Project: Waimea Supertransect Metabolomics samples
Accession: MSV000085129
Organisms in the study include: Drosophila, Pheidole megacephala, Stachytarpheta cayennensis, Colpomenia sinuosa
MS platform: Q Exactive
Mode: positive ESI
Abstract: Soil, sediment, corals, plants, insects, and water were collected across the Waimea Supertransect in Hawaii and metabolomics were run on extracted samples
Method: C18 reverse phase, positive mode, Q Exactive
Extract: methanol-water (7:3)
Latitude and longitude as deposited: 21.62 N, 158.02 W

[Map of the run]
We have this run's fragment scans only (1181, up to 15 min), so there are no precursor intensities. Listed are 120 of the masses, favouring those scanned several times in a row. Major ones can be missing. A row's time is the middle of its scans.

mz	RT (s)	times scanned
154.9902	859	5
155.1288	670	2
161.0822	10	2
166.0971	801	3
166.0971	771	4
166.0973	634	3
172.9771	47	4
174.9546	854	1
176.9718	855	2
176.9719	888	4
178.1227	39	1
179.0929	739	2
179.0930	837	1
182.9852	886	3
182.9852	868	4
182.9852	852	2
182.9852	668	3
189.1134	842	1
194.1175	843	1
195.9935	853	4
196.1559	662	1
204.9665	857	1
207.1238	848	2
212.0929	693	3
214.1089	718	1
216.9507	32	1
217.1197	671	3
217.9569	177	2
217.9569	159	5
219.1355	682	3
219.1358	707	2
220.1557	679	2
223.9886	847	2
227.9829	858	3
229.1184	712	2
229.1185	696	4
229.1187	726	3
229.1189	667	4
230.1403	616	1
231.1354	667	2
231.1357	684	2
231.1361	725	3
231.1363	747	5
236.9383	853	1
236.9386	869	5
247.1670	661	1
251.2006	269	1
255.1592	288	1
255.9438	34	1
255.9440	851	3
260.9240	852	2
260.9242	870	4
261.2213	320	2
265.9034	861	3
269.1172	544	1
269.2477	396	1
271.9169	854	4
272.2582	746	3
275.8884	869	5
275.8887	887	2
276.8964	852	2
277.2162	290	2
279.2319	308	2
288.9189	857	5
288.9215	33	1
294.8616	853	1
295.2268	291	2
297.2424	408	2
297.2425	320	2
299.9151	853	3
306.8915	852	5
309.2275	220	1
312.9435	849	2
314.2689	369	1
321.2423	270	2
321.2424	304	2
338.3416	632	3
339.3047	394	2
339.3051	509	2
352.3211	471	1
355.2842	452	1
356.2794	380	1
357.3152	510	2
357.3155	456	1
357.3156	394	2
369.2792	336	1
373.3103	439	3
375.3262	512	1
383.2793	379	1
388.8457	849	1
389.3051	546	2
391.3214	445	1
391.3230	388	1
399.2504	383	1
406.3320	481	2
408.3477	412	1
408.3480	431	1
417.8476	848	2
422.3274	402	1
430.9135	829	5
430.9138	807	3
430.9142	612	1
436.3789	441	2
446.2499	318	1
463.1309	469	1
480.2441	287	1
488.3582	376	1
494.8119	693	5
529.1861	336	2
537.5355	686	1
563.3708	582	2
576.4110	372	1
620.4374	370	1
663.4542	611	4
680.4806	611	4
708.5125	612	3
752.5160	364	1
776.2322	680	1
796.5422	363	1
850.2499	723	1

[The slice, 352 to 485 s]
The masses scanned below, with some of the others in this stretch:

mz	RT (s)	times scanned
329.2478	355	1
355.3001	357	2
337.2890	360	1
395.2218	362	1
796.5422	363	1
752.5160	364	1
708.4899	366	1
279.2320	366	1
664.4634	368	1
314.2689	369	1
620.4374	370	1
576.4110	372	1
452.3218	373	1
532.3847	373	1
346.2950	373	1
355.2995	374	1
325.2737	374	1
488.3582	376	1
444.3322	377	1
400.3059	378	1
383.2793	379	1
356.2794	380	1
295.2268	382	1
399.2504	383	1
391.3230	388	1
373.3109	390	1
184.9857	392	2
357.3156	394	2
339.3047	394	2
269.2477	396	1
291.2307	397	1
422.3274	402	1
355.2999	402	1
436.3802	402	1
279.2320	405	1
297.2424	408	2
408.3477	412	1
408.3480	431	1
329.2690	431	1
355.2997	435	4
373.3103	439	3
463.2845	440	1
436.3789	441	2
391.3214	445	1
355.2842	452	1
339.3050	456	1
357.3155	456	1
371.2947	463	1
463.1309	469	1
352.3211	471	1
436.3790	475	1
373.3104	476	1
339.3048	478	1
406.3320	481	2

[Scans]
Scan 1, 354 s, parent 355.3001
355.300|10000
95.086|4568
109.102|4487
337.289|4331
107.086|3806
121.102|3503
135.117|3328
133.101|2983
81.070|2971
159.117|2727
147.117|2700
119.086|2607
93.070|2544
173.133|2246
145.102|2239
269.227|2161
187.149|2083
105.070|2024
Level 3: related to the [M+H-2H2O]+ ion of Lithocholic acid, CC(CCC(=O)O)C1CCC2C3CCC4CC(O)CCC4(C)C3CCC12C, with +CH2 (+14.0157 Da). Ion formula C25H39O+. Likely change: one more CH2 (methylated form or homolog). The scaffold is a hypothesis.
Peaks:
- 81.070 C6H9+
- 93.070 C7H9+
- 95.086 C7H11+
- 105.070 C8H9+
- 107.086 C8H11+
- 109.102 C8H13+
- 119.086 C9H11+
- 121.102 C9H13+
- 133.101 C10H13+
- 135.117 C10H15+
- 145.102 C11H13+
- 147.117 C11H15+
- 159.117 C12H15+ loss of C13H24O
- 173.133 C13H17+ loss of C12H22O
- 187.149 C14H19+ loss of C11H20O
- 269.227 C20H29+ loss of C5H10O
- 337.289 C25H37+ loss of H2O
- 355.300 C25H39O+ precursor

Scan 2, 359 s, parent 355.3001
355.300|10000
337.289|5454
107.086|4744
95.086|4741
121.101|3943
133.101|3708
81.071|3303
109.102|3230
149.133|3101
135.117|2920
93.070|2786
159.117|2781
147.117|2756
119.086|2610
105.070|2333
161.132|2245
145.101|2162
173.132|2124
Composition C25H39O+; not identified further.
Peaks:
- 81.071 C6H9+
- 93.070 C7H9+
- 95.086 C7H11+
- 105.070 C8H9+
- 107.086 C8H11+
- 109.102 C8H13+
- 119.086 C9H11+
- 121.101 C9H13+
- 133.101 C10H13+
- 135.117 C10H15+
- 145.101 C11H13+
- 147.117 C11H15+
- 149.133 C11H17+
- 159.117 C12H15+ loss of C13H24O
- 161.132 C12H17+ loss of C13H22O
- 173.132 C13H17+ loss of C12H22O
- 337.289 C25H37+ loss of H2O
- 355.300 C25H39O+ precursor

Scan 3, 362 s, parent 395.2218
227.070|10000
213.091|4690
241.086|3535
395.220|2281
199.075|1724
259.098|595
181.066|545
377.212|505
Composition C25H31O4+; not identified further.
Peaks:
- 181.066 C13H9O+
- 199.075 C13H11O2+ loss of C12H20O2
- 213.091 C14H13O2+ loss of C11H18O2
- 227.070 C14H11O3+ loss of C11H20O
- 241.086 C15H13O3+ loss of C10H18O
- 259.098 C15H15O4+ loss of C10H16
- 377.212 C25H29O3+ loss of H2O
- 395.220 C25H31O4+ precursor

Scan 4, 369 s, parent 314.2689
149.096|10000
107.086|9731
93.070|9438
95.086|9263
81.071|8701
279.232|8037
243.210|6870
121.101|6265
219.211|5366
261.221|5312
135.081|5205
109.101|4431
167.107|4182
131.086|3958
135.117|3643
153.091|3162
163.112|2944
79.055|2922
Ion C18H36NO3+, likely [M+NH4]+ of C18H32O3; structure open.
Peaks:
- 79.055 C6H7+
- 81.071 C6H9+
- 93.070 C7H9+
- 95.086 C7H11+
- 107.086 C8H11+
- 109.101 C8H13+
- 121.101 C9H13+
- 131.086 C10H11+
- 135.081 C9H11O+
- 135.117 C10H15+
- 149.096 C10H13O+
- 153.091 C9H13O2+
- 163.112 C11H15O+
- 167.107 C10H15O2+
- 219.211 C16H27+
- 261.221 C18H29O+ loss of 2 H2O + NH3
- 279.232 C18H31O2+ loss of H2O + NH3

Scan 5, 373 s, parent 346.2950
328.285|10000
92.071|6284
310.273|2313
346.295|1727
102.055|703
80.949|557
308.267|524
Ion C19H40NO4+, likely [M+H]+ of C19H39NO4; structure open.
Candidates for C19H39NO4 [M+H]+, with the chance of each:
- CCCCCCCCCCCCCCC(O)C(=O)NC(CO)CO (in silico): 0.14
- none of these: 0.86
Peaks:
- 92.071 C3H10NO2+
- 102.055 C4H8NO2+
- 328.285 C19H38NO3+ loss of H2O
- 346.295 C19H40NO4+ precursor

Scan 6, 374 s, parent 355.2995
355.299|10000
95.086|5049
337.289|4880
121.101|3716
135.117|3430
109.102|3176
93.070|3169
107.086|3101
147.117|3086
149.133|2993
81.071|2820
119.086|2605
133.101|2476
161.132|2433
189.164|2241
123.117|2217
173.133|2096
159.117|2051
Composition C25H39O+; not identified further.
Peaks:
- 81.071 C6H9+
- 93.070 C7H9+
- 95.086 C7H11+
- 107.086 C8H11+
- 109.102 C8H13+
- 119.086 C9H11+
- 121.101 C9H13+
- 123.117 C9H15+
- 133.101 C10H13+
- 135.117 C10H15+
- 147.117 C11H15+
- 149.133 C11H17+
- 159.117 C12H15+ loss of C13H24O
- 161.132 C12H17+ loss of C13H22O
- 173.133 C13H17+ loss of C12H22O
- 189.164 C14H21+ loss of C11H18O
- 355.299 C25H39O+ precursor

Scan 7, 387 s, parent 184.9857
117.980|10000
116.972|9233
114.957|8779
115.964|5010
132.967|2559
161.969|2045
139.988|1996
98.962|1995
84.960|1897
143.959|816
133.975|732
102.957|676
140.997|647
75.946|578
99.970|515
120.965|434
Reads as inorganic or metal-containing ion.

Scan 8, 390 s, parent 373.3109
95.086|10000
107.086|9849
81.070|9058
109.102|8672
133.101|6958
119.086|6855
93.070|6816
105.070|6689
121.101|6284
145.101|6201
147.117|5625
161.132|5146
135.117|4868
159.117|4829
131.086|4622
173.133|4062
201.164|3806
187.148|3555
Composition C25H41O2+; not identified further.
Peaks:
- 81.070 C6H9+
- 93.070 C7H9+
- 95.086 C7H11+
- 105.070 C8H9+
- 107.086 C8H11+
- 109.102 C8H13+
- 119.086 C9H11+
- 121.101 C9H13+
- 131.086 C10H11+
- 133.101 C10H13+
- 135.117 C10H15+
- 145.101 C11H13+
- 147.117 C11H15+
- 159.117 C12H15+
- 161.132 C12H17+
- 173.133 C13H17+
- 187.148 C14H19+ loss of C11H22O2
- 201.164 C15H21+ loss of C10H20O2

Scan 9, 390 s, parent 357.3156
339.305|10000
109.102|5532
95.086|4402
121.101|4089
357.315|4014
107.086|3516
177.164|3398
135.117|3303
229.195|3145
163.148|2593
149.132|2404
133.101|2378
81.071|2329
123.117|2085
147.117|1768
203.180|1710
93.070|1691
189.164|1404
Composition C25H41O+; not identified further.
Peaks:
- 81.071 C6H9+
- 93.070 C7H9+
- 95.086 C7H11+
- 107.086 C8H11+
- 109.102 C8H13+
- 121.101 C9H13+
- 123.117 C9H15+
- 133.101 C10H13+
- 135.117 C10H15+
- 147.117 C11H15+
- 149.132 C11H17+
- 163.148 C12H19+ loss of C13H22O
- 177.164 C13H21+ loss of C12H20O
- 189.164 C14H21+ loss of C11H20O
- 203.180 C15H23+ loss of C10H18O
- 229.195 C17H25+ loss of C8H16O
- 339.305 C25H39+ loss of H2O
- 357.315 C25H41O+ precursor

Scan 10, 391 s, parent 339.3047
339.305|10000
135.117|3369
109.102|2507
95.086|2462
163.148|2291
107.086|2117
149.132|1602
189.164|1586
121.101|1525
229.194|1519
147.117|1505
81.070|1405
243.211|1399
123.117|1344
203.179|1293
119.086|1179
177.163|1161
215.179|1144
Ion formula probably C25H39+.
Candidates for C25H42O2 [M+H-2H2O]+, with the chance of each:
- CC(=CCCC(C)C1CCC2(C)CC3(O)C(C)CCC3C(C)=CCC12)CO: 0.11
- CC(=CCCC(C)C1(O)CCC(C)=CCC=C(C)CCC=C(C)CC1)CO: 0.04
- none of these: 0.85
Peaks:
- 81.070 C6H9+
- 95.086 C7H11+
- 107.086 C8H11+
- 109.102 C8H13+
- 119.086 C9H11+
- 121.101 C9H13+
- 123.117 C9H15+
- 135.117 C10H15+
- 147.117 C11H15+ loss of C14H24
- 149.132 C11H17+ loss of C14H22
- 163.148 C12H19+ loss of C13H20
- 177.163 C13H21+ loss of C12H18
- 189.164 C14H21+ loss of C11H18
- 203.179 C15H23+ loss of C10H16
- 243.211 C18H27+ loss of C7H12
- 339.305 C25H39+ precursor

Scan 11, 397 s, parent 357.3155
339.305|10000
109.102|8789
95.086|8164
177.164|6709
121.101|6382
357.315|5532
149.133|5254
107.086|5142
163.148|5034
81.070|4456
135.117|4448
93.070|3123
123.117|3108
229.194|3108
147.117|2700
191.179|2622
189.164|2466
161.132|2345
Composition C25H41O+; not identified further.
Peaks:
- 81.070 C6H9+
- 93.070 C7H9+
- 95.086 C7H11+
- 107.086 C8H11+
- 109.102 C8H13+
- 121.101 C9H13+
- 123.117 C9H15+
- 135.117 C10H15+
- 147.117 C11H15+
- 149.133 C11H17+
- 161.132 C12H17+ loss of C13H24O
- 163.148 C12H19+ loss of C13H22O
- 177.164 C13H21+ loss of C12H20O
- 189.164 C14H21+ loss of C11H20O
- 191.179 C14H23+ loss of C11H18O
- 339.305 C25H39+ loss of H2O
- 357.315 C25H41O+ precursor

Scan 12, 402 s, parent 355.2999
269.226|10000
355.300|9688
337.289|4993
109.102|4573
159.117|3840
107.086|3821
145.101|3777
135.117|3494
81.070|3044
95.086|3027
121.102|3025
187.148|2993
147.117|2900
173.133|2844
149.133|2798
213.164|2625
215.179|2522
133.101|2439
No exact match. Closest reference: 24-oxocholesterol (LMST01010133), CC(C)C(=O)CCC(C)C1CCC2C3CC=C4CC(O)CCC4(C)C3CCC12C ([M+H-H2O]+ 383.3308), shifted by -28.0313 (-C2H4). That gives C25H39O+. The scaffold is a hypothesis.
Peaks:
- 81.070 C6H9+
- 95.086 C7H11+
- 107.086 C8H11+
- 109.102 C8H13+
- 121.102 C9H13+
- 133.101 C10H13+
- 135.117 C10H15+
- 145.101 C11H13+
- 147.117 C11H15+
- 149.133 C11H17+
- 159.117 C12H15+ loss of C13H24O
- 173.133 C13H17+ loss of C12H22O
- 187.148 C14H19+ loss of C11H20O
- 213.164 C16H21+ loss of C9H18O
- 215.179 C16H23+ loss of C9H16O
- 269.226 C20H29+ loss of C5H10O
- 337.289 C25H37+ loss of H2O
- 355.300 C25H39O+ precursor

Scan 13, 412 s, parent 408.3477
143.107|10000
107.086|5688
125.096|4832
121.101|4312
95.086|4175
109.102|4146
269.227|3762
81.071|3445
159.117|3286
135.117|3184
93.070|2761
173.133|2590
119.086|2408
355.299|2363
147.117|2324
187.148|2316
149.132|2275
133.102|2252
Ion formula probably C25H46NO3+.
Peaks:
- 81.071 C6H9+
- 93.070 C7H9+
- 95.086 C7H11+
- 107.086 C8H11+
- 109.102 C8H13+
- 119.086 C9H11+
- 121.101 C9H13+
- 125.096 C8H13O+
- 133.102 C10H13+
- 135.117 C10H15+
- 143.107 C8H15O2+
- 147.117 C11H15+
- 149.132 C11H17+
- 159.117 C12H15+
- 173.133 C13H17+
- 187.148 C14H19+
- 355.299 C25H39O+ loss of 2 H2O + NH3

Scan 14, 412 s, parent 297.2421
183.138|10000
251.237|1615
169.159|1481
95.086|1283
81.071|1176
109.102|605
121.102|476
Composition C18H33O3+; not identified further.
Peaks:
- 81.071 C6H9+
- 95.086 C7H11+
- 109.102 C8H13+ loss of C10H20O3
- 121.102 C9H13+ loss of C9H20O3
- 169.159 C11H21O+ loss of C7H12O2
- 183.138 C11H19O2+ loss of C7H14O
- 251.237 C17H31O+ loss of CH2O2

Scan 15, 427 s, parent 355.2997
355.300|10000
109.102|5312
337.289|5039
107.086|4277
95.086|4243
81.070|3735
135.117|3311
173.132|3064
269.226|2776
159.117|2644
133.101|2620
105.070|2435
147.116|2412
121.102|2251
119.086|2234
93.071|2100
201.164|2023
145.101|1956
Composition C25H39O+; not identified further.
Peaks:
- 81.070 C6H9+
- 93.071 C7H9+
- 95.086 C7H11+
- 105.070 C8H9+
- 107.086 C8H11+
- 109.102 C8H13+
- 119.086 C9H11+
- 121.102 C9H13+
- 133.101 C10H13+
- 135.117 C10H15+
- 145.101 C11H13+
- 147.116 C11H15+
- 159.117 C12H15+ loss of C13H24O
- 173.132 C13H17+ loss of C12H22O
- 201.164 C15H21+ loss of C10H18O
- 269.226 C20H29+ loss of C5H10O
- 337.289 C25H37+ loss of H2O
- 355.300 C25H39O+ precursor

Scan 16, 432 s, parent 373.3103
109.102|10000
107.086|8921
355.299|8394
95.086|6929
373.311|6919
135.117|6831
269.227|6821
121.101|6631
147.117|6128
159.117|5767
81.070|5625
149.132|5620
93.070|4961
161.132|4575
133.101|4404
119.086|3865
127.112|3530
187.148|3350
Composition C25H41O2+; not identified further.
Peaks:
- 81.070 C6H9+
- 93.070 C7H9+
- 95.086 C7H11+
- 107.086 C8H11+
- 109.102 C8H13+
- 119.086 C9H11+
- 121.101 C9H13+
- 127.112 C8H15O+
- 133.101 C10H13+
- 135.117 C10H15+
- 147.117 C11H15+
- 149.132 C11H17+
- 159.117 C12H15+
- 161.132 C12H17+
- 187.148 C14H19+ loss of C11H22O2
- 269.227 C20H29+ loss of C5H12O2
- 355.299 C25H39O+ loss of H2O
- 373.311 C25H41O2+ precursor

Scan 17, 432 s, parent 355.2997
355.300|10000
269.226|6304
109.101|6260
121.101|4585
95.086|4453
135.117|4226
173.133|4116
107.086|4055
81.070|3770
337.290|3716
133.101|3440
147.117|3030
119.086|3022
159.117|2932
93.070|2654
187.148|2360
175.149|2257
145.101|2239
Composition C25H39O+; not identified further.
Peaks:
- 81.070 C6H9+
- 93.070 C7H9+
- 95.086 C7H11+
- 107.086 C8H11+
- 109.101 C8H13+
- 119.086 C9H11+
- 121.101 C9H13+
- 133.101 C10H13+
- 135.117 C10H15+
- 145.101 C11H13+
- 147.117 C11H15+
- 159.117 C12H15+ loss of C13H24O
- 173.133 C13H17+ loss of C12H22O
- 175.149 C13H19+ loss of C12H20O
- 187.148 C14H19+ loss of C11H20O
- 269.226 C20H29+ loss of C5H10O
- 337.290 C25H37+ loss of H2O
- 355.300 C25H39O+ precursor

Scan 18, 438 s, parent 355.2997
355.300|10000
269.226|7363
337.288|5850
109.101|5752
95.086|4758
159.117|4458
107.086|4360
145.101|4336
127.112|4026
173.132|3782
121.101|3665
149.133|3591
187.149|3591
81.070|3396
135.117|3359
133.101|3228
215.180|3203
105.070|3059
Composition C25H39O+; not identified further.
Peaks:
- 81.070 C6H9+
- 95.086 C7H11+
- 105.070 C8H9+
- 107.086 C8H11+
- 109.101 C8H13+
- 121.101 C9H13+
- 127.112 C8H15O+
- 133.101 C10H13+
- 135.117 C10H15+
- 145.101 C11H13+
- 149.133 C11H17+
- 159.117 C12H15+ loss of C13H24O
- 173.132 C13H17+ loss of C12H22O
- 187.149 C14H19+ loss of C11H20O
- 215.180 C16H23+ loss of C9H16O
- 269.226 C20H29+ loss of C5H10O
- 355.300 C25H39O+ precursor

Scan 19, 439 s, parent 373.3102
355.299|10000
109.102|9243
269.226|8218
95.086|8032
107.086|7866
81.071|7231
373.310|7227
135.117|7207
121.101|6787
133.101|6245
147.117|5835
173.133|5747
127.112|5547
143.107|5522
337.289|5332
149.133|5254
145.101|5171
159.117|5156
Composition C25H41O2+; not identified further.
Peaks:
- 81.071 C6H9+
- 95.086 C7H11+
- 107.086 C8H11+
- 109.102 C8H13+
- 121.101 C9H13+
- 127.112 C8H15O+
- 133.101 C10H13+
- 135.117 C10H15+
- 143.107 C8H15O2+
- 145.101 C11H13+
- 147.117 C11H15+
- 149.133 C11H17+
- 159.117 C12H15+
- 173.133 C13H17+
- 269.226 C20H29+ loss of C5H12O2
- 337.289 C25H37+ loss of 2 H2O
- 355.299 C25H39O+ loss of H2O
- 373.310 C25H41O2+ precursor

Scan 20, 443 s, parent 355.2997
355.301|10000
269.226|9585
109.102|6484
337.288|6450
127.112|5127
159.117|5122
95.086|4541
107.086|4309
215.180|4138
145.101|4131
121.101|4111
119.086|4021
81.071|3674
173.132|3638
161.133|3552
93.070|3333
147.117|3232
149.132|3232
Composition C25H39O+; not identified further.
Peaks:
- 81.071 C6H9+
- 93.070 C7H9+
- 95.086 C7H11+
- 107.086 C8H11+
- 109.102 C8H13+
- 119.086 C9H11+
- 121.101 C9H13+
- 127.112 C8H15O+
- 145.101 C11H13+
- 147.117 C11H15+
- 149.132 C11H17+
- 159.117 C12H15+ loss of C13H24O
- 161.133 C12H17+ loss of C13H22O
- 173.132 C13H17+ loss of C12H22O
- 215.180 C16H23+ loss of C9H16O
- 269.226 C20H29+ loss of C5H10O
- 355.301 C25H39O+ precursor

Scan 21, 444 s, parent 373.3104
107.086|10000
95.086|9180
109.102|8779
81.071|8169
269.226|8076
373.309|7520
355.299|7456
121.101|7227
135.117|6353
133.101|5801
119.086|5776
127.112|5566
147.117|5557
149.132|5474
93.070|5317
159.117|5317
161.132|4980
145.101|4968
Composition C25H41O2+; not identified further.
Peaks:
- 81.071 C6H9+
- 93.070 C7H9+
- 95.086 C7H11+
- 107.086 C8H11+
- 109.102 C8H13+
- 119.086 C9H11+
- 121.101 C9H13+
- 127.112 C8H15O+
- 133.101 C10H13+
- 135.117 C10H15+
- 145.101 C11H13+
- 147.117 C11H15+
- 149.132 C11H17+
- 159.117 C12H15+
- 161.132 C12H17+
- 373.309 C25H41O2+ precursor

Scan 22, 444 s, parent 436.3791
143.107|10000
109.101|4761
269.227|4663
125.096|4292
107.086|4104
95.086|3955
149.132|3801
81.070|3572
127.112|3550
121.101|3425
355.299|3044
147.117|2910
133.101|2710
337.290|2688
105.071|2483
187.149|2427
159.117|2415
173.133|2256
Ion formula probably C27H50NO3+.
Peaks:
- 81.070 C6H9+
- 95.086 C7H11+
- 105.071 C8H9+
- 107.086 C8H11+
- 109.101 C8H13+
- 121.101 C9H13+
- 125.096 C8H13O+
- 127.112 C8H15O+
- 133.101 C10H13+
- 143.107 C8H15O2+
- 147.117 C11H15+
- 149.132 C11H17+
- 159.117 C12H15+
- 173.133 C13H17+
- 187.149 C14H19+
- 337.290 C25H37+
- 355.299 C25H39O+

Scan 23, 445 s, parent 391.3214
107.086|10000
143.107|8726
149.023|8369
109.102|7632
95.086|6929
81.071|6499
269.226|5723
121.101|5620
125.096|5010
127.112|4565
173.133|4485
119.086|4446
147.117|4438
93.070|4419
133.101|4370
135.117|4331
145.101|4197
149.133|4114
Composition C25H43O3+; not identified further.
Peaks:
- 81.071 C6H9+
- 93.070 C7H9+
- 95.086 C7H11+
- 107.086 C8H11+
- 109.102 C8H13+
- 119.086 C9H11+
- 121.101 C9H13+
- 125.096 C8H13O+
- 127.112 C8H15O+
- 133.101 C10H13+
- 135.117 C10H15+
- 143.107 C8H15O2+
- 145.101 C11H13+
- 147.117 C11H15+
- 149.133 C11H17+
- 173.133 C13H17+

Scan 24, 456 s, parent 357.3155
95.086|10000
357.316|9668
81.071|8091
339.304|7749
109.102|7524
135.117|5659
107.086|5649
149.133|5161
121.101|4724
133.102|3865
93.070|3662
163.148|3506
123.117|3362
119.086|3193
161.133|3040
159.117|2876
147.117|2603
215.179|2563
Composition C25H41O+; not identified further.
Peaks:
- 81.071 C6H9+
- 93.070 C7H9+
- 95.086 C7H11+
- 107.086 C8H11+
- 109.102 C8H13+
- 119.086 C9H11+
- 121.101 C9H13+
- 123.117 C9H15+
- 133.102 C10H13+
- 135.117 C10H15+
- 147.117 C11H15+
- 149.133 C11H17+
- 159.117 C12H15+ loss of C13H26O
- 161.133 C12H17+ loss of C13H24O
- 163.148 C12H19+ loss of C13H22O
- 215.179 C16H23+ loss of C9H18O
- 339.304 C25H39+ loss of H2O
- 357.316 C25H41O+ precursor

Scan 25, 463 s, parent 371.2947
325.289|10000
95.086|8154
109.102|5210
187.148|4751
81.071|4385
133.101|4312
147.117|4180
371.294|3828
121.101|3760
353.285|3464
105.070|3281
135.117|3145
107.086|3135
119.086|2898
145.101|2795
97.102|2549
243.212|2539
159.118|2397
Composition C25H39O2+; not identified further.
Peaks:
- 81.071 C6H9+
- 95.086 C7H11+
- 97.102 C7H13+
- 105.070 C8H9+
- 107.086 C8H11+
- 109.102 C8H13+
- 119.086 C9H11+
- 121.101 C9H13+
- 133.101 C10H13+
- 135.117 C10H15+
- 145.101 C11H13+
- 147.117 C11H15+
- 159.118 C12H15+
- 187.148 C14H19+ loss of C11H20O2
- 243.212 C18H27+ loss of C7H12O2
- 325.289 C24H37+ loss of CH2O2
- 353.285 C25H37O+ loss of H2O
- 371.294 C25H39O2+ precursor

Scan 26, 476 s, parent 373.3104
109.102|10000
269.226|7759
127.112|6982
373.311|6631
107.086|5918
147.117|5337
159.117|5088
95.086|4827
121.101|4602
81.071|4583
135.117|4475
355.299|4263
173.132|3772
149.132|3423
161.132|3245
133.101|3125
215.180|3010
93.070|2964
Composition C25H41O2+; not identified further.
Peaks:
- 81.071 C6H9+
- 93.070 C7H9+
- 95.086 C7H11+
- 107.086 C8H11+
- 109.102 C8H13+
- 121.101 C9H13+
- 127.112 C8H15O+
- 133.101 C10H13+
- 135.117 C10H15+
- 147.117 C11H15+
- 149.132 C11H17+
- 159.117 C12H15+
- 161.132 C12H17+
- 173.132 C13H17+
- 215.180 C16H23+ loss of C9H18O2
- 269.226 C20H29+ loss of C5H12O2
- 355.299 C25H39O+ loss of H2O
- 373.311 C25H41O2+ precursor

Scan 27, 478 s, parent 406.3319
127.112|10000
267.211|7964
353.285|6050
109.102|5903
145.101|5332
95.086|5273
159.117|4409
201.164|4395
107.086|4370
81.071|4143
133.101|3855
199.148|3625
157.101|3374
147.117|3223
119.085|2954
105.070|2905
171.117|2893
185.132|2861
Ion C25H44NO3+, likely [M+NH4]+ of C25H40O3; structure open.
Peaks:
- 81.071 C6H9+
- 95.086 C7H11+
- 105.070 C8H9+
- 107.086 C8H11+
- 109.102 C8H13+
- 119.085 C9H11+
- 127.112 C8H15O+
- 133.101 C10H13+
- 145.101 C11H13+
- 147.117 C11H15+
- 157.101 C12H13+
- 159.117 C12H15+
- 171.117 C13H15+
- 185.132 C14H17+
- 199.148 C15H19+
- 201.164 C15H21+
- 353.285 C25H37O+ loss of 2 H2O + NH3

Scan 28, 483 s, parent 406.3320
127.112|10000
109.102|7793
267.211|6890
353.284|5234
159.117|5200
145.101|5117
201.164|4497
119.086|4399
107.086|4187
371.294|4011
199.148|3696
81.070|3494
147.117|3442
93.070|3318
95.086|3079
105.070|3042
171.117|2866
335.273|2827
Ion C25H44NO3+, likely [M+NH4]+ of C25H40O3; structure open.
Peaks:
- 81.070 C6H9+
- 93.070 C7H9+
- 95.086 C7H11+
- 105.070 C8H9+
- 107.086 C8H11+
- 109.102 C8H13+
- 119.086 C9H11+
- 127.112 C8H15O+
- 145.101 C11H13+
- 147.117 C11H15+
- 159.117 C12H15+
- 171.117 C13H15+
- 199.148 C15H19+
- 201.164 C15H21+
- 353.284 C25H37O+ loss of 2 H2O + NH3

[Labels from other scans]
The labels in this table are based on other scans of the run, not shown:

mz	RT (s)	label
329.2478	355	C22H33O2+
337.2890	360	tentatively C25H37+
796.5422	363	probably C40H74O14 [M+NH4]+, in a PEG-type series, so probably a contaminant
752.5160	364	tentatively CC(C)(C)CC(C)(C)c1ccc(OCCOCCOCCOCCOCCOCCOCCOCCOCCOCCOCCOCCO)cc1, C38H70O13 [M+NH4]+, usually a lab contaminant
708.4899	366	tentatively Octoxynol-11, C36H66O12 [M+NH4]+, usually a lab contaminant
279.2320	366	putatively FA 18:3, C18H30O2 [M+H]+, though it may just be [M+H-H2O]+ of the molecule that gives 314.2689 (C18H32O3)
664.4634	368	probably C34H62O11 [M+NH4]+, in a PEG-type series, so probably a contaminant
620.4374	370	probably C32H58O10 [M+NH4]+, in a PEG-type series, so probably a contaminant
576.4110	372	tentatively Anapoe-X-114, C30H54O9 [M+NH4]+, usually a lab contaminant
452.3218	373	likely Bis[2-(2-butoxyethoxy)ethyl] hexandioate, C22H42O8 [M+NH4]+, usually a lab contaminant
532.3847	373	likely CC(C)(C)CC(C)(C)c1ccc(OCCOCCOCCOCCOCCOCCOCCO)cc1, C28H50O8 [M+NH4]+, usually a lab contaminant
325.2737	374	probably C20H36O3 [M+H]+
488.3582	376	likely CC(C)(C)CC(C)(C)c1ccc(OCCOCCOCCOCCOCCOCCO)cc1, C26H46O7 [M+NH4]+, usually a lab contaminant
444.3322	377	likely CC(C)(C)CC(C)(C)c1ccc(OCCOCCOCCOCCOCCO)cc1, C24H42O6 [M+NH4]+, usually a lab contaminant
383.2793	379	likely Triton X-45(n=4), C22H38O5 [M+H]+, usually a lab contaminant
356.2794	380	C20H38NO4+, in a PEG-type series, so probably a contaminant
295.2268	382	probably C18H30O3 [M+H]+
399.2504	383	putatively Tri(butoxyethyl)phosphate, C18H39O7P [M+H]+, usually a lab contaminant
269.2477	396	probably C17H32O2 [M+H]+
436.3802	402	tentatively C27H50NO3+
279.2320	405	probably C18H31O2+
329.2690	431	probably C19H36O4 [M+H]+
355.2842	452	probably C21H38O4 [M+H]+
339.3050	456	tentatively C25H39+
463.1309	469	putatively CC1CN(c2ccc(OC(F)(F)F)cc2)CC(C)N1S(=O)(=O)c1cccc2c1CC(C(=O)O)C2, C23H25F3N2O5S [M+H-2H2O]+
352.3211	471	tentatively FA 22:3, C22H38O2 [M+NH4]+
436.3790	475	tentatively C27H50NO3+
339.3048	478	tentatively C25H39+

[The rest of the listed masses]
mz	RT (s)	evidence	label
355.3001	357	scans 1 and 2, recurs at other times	C25H39O+ (perhaps background, or a peak's tail)
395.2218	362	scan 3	C25H31O4+
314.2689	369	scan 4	probably C18H32O3 [M+NH4]+
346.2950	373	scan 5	probably C19H39NO4 [M+H]+
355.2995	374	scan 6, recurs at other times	C25H39O+ (perhaps background, or a peak's tail)
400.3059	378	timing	probably [M+NH4]+ of the molecule that gives 383.2793 (likely Triton X-45(n=4)), usually a lab contaminant
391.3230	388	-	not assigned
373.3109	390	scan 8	C25H41O2+
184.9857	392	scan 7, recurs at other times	probably an inorganic or metal-containing ion (perhaps background, or a peak's tail)
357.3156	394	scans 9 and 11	C25H41O+
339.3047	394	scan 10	tentatively C25H39+
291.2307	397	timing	probably [M+Na]+ of the molecule that gives 269.2477 (C17H32O2)
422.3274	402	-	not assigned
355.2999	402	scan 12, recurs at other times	C25H39O+ (perhaps background, or a peak's tail)
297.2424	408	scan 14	C18H33O3+
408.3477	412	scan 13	tentatively C25H46NO3+
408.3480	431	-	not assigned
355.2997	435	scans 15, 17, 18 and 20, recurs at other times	C25H39O+ (perhaps background, or a peak's tail)
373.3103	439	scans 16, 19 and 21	C25H41O2+
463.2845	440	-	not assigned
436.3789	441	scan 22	tentatively C27H50NO3+
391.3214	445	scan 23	C25H43O3+
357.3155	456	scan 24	C25H41O+
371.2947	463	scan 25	C25H39O2+
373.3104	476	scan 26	C25H41O2+
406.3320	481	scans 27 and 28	probably C25H40O3 [M+NH4]+

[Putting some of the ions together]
- At 379 s, 2 masses probably come from one molecule, likely Triton X-45(n=4) (C22H38O5), usually a lab contaminant: 383.2793 [M+H]+ and 400.3059 [M+NH4]+.
- At 396 s, 2 masses probably come from one molecule, C17H32O2: 269.2477 [M+H]+ and 291.2307 [M+Na]+.